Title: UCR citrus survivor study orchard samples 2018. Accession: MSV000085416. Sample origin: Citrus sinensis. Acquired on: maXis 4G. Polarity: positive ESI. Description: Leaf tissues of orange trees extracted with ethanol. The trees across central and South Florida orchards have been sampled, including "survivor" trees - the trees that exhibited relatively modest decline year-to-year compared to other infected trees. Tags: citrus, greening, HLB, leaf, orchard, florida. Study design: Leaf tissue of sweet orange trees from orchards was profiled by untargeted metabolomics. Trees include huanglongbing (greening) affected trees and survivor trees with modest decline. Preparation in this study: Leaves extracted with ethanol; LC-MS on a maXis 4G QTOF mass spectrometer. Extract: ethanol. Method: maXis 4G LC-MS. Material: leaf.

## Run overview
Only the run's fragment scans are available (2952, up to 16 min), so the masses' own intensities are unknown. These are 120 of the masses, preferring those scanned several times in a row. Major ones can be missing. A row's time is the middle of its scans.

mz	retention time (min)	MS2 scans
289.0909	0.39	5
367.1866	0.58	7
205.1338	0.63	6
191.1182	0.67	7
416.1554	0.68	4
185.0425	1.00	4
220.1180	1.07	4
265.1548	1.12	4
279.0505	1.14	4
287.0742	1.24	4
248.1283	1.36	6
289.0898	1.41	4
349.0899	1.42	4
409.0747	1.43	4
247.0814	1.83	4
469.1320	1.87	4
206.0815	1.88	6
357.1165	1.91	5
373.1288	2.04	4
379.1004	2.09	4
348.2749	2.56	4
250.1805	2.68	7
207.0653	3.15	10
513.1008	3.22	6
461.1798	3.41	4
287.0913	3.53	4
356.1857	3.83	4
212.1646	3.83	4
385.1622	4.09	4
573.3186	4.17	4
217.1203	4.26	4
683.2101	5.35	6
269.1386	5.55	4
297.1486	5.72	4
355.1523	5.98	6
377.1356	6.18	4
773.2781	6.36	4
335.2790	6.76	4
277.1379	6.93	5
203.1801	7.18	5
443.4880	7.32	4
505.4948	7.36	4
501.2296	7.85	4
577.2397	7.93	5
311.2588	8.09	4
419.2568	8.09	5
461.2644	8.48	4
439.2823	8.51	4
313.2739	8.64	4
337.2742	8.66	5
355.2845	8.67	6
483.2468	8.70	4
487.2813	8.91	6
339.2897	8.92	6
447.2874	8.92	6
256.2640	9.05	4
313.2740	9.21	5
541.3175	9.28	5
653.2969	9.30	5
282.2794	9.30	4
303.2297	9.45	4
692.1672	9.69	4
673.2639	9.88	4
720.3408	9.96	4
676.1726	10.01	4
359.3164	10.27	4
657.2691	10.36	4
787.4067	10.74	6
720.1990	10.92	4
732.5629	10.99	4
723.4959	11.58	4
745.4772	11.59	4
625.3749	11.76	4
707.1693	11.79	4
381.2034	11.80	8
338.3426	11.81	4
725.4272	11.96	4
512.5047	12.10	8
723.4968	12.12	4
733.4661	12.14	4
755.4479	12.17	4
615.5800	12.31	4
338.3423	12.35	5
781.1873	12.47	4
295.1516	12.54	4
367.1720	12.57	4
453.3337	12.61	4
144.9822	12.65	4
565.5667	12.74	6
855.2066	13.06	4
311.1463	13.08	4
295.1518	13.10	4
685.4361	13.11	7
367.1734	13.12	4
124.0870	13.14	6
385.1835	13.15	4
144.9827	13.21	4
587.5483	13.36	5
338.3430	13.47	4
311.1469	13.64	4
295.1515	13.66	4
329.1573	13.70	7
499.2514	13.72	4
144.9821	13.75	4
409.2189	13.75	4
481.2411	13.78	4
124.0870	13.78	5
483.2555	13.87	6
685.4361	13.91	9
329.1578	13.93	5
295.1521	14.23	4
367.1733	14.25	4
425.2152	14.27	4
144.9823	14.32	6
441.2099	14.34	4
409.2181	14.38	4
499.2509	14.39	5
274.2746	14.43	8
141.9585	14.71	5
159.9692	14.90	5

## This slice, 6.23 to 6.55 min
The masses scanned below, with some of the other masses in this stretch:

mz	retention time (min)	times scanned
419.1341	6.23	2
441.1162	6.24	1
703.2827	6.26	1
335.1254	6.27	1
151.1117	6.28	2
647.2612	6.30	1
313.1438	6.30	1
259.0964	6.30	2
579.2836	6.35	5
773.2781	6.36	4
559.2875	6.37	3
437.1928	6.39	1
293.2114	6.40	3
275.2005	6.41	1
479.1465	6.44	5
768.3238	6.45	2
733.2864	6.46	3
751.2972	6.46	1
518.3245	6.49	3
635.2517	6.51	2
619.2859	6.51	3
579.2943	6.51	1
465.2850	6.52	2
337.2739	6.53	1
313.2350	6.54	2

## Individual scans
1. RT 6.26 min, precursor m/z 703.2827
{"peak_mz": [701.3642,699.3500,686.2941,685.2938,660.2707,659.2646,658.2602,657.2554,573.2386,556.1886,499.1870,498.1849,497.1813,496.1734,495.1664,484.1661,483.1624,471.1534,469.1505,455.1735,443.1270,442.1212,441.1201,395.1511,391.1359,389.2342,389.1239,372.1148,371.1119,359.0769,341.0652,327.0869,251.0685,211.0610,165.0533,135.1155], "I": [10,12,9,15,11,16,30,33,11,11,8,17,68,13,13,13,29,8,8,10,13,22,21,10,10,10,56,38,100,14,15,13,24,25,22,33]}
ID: Precursor loses CH3NO to 658.2602. No formula scored well. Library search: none.

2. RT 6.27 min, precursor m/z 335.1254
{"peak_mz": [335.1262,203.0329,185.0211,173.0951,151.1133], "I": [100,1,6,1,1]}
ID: Fragments: 185.0211 C9H6NaO3+, 173.0951 C12H13O+. Tentative composition C19H20NaO4+.
Chance of each structure for C19H20O4 [M+Na]+:
(2-oxochromen-3-yl) (2E)-3,7-dimethylocta-2,6-dienoate, CC(C)=CCCC(C)=CC(=O)Oc1cc2ccccc2oc1=O (14%)
2,6-dimethyl-8-(2-oxochromen-7-yl)oxyocta-2,6-dienal, CC(C=O)=CCCC(C)=CCOc1ccc2ccc(=O)oc2c1 (6%)
something else (80%)

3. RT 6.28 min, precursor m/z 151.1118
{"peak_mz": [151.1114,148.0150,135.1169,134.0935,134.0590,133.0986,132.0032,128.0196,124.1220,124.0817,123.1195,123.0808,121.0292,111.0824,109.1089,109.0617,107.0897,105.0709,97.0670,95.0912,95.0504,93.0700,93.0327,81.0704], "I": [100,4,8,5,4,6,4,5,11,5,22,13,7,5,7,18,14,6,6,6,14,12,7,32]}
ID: Precursor loses C2H4 to 123.0808, C2H6O to 105.0709. Peaks explained: 123.0808 C8H11O+, 81.0704 C6H9+. The ion is C10H15O+.

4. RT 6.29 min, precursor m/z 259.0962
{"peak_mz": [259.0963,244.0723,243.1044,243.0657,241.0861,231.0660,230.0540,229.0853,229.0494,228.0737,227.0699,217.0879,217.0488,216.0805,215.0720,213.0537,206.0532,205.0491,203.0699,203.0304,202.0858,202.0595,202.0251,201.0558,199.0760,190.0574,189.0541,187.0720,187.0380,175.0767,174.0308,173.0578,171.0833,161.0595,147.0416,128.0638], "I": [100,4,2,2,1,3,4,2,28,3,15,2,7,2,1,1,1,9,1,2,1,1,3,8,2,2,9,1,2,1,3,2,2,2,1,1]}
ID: Fragments: 231.0660 C13H11O4+, 229.0494 C13H9O4+, 227.0699 C14H11O3+, 217.0488 C12H9O4+, 205.0491 C11H9O4+, 189.0541 C11H9O3+. The ion is C15H15O4+. Likely class: Coumarins and derivatives.

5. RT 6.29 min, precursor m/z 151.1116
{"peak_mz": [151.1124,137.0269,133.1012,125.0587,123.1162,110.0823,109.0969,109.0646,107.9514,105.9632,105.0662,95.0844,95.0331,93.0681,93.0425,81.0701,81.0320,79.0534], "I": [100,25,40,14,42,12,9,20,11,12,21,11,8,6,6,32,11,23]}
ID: Assigned ions: 133.1012 C10H13+, 123.1162 C9H15+. The ion is C10H15O+.

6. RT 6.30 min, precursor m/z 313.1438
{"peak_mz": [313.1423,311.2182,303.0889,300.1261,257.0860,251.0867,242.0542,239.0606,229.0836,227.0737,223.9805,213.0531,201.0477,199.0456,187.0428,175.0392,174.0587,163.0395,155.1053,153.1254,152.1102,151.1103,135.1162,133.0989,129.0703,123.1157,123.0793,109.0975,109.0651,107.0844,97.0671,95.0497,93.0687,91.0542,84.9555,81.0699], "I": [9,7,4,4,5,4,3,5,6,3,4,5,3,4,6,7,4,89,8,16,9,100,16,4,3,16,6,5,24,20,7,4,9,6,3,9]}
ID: Tentative composition C19H21O4+. This ion alone may not settle the call.

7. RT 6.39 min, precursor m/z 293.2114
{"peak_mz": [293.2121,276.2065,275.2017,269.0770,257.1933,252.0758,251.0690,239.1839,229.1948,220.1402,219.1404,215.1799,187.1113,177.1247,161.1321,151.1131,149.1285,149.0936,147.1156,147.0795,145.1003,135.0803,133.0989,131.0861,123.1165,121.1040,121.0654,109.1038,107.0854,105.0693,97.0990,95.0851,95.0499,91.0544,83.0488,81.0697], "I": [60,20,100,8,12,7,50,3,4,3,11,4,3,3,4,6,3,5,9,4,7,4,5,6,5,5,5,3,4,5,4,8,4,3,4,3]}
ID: Precursor loses H2O to 275.2017. Peaks explained: 275.2017 C18H27O2+, 145.1003 C11H13+, 131.0861 C10H11+, 123.1165 C9H15+, 121.0654 C8H9O+, 95.0851 C7H11+. Ion C18H29O3+, likely [M+H]+ of C18H28O3; structure open.

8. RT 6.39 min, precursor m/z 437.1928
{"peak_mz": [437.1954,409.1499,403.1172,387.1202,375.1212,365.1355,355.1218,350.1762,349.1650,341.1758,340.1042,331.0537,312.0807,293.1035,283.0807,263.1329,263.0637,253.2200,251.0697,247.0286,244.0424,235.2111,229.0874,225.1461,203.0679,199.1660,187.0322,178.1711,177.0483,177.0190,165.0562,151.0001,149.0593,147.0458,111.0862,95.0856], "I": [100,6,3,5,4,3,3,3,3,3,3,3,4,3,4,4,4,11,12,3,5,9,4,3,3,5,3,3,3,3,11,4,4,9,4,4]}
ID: Tentative composition C24H30NaO6+. A better scan would help confirm this.

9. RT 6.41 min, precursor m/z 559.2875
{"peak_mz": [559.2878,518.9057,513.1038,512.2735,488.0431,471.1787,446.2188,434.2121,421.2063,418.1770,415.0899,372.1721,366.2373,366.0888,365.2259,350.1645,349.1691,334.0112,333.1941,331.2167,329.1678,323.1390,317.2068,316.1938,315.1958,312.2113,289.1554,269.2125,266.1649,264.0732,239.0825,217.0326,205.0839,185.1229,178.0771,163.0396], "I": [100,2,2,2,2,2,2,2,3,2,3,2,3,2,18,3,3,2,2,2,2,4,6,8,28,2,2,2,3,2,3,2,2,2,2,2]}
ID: Tentative composition C29H44NaO9+. A better scan would help confirm this.

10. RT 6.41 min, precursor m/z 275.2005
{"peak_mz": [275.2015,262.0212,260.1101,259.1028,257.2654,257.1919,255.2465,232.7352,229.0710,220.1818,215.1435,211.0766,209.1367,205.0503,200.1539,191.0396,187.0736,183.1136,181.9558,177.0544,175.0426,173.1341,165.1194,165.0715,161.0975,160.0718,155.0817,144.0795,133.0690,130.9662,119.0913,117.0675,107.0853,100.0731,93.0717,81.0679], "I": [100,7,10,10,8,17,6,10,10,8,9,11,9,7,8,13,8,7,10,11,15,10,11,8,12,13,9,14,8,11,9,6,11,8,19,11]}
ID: Fragment formulas: 215.1435 C15H19O+, 107.0853 C8H11+. Tentative composition C18H27O2+.

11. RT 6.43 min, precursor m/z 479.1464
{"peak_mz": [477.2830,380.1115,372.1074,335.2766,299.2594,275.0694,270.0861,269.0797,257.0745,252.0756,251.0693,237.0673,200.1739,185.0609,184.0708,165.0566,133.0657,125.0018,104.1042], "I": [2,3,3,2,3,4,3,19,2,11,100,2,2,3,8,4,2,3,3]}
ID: Assigned ions: 269.0797 C16H13O4+, 251.0693 C16H11O3+. The ion is C28H24NaO6+.

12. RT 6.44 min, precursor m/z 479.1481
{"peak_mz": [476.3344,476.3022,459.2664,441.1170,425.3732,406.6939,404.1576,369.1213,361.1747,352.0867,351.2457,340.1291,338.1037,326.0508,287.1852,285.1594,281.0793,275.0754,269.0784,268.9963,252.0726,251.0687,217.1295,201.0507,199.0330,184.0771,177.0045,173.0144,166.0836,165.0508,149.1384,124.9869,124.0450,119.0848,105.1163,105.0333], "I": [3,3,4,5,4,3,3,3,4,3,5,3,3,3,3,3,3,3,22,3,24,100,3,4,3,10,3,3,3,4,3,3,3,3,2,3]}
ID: Tentative composition C28H24NaO6+. A better scan would help confirm this.

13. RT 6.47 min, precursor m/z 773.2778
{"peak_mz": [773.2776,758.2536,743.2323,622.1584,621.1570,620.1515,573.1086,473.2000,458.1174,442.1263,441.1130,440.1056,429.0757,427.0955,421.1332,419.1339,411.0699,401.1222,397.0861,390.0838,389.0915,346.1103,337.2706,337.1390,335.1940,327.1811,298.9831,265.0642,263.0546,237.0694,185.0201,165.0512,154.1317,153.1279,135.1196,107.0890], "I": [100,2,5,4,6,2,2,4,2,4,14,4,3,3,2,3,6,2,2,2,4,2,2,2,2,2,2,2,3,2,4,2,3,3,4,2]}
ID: Fragments with one fitting formula: 153.1279 C10H17O+. No formula scored well. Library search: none.

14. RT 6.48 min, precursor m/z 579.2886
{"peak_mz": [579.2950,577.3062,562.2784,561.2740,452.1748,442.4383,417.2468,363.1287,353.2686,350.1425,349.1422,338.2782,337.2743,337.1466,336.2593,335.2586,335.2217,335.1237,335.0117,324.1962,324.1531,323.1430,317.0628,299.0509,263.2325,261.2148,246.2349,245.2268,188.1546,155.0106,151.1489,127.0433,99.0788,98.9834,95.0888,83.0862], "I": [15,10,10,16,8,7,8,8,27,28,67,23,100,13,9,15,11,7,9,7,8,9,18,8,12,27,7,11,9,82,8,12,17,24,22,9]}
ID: Fragments with one fitting formula: 83.0862 C6H11+. No formula scored well. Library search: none.

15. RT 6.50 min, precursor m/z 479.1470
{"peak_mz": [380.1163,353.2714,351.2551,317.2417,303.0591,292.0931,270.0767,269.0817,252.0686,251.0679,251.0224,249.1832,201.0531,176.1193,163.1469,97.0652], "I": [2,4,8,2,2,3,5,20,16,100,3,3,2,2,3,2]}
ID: Tentative composition C28H24NaO6+. A better scan would help confirm this.

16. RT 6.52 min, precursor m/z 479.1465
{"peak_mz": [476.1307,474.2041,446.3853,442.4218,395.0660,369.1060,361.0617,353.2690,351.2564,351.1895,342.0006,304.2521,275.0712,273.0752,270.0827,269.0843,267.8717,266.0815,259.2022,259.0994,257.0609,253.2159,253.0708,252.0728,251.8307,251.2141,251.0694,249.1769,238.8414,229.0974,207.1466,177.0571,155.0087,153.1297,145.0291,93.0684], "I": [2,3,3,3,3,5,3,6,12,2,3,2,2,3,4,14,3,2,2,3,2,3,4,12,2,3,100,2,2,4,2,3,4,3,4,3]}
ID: The ion is C28H24NaO6+. A better scan would help confirm this.

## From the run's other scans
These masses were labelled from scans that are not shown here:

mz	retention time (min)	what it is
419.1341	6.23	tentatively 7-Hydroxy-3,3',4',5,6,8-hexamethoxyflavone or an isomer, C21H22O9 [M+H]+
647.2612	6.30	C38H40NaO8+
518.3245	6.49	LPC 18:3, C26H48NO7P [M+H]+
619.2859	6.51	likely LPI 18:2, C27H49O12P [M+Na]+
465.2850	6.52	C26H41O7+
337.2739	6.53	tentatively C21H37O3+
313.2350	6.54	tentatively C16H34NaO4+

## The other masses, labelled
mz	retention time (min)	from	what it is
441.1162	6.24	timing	probably [M+Na]+ of the molecule that gives 419.1341 (tentatively 7-Hydroxy-3,3',4',5,6,8-hexamethoxyflavone or an isomer)
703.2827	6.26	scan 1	unassigned
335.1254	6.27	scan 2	tentatively C19H20NaO4+
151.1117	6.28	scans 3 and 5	probably C10H15O+
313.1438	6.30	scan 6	tentatively C19H21O4+
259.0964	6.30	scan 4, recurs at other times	C15H15O4+ (perhaps background, or a peak's tail)
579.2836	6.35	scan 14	unassigned
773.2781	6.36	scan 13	unassigned
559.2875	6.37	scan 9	tentatively C29H44NaO9+
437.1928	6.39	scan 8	tentatively C24H30NaO6+
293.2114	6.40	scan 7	probably C18H28O3 [M+H]+
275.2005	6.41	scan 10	tentatively C18H27O2+
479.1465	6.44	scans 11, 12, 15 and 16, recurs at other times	C28H24NaO6+ (perhaps background, or a peak's tail)
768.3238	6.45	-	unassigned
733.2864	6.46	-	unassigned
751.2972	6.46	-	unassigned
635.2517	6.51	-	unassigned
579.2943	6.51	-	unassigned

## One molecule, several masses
- At 6.23 min, 2 masses probably come from one molecule, tentatively 7-Hydroxy-3,3',4',5,6,8-hexamethoxyflavone or an isomer (C21H22O9): 419.1341 [M+H]+ and 441.1162 [M+Na]+.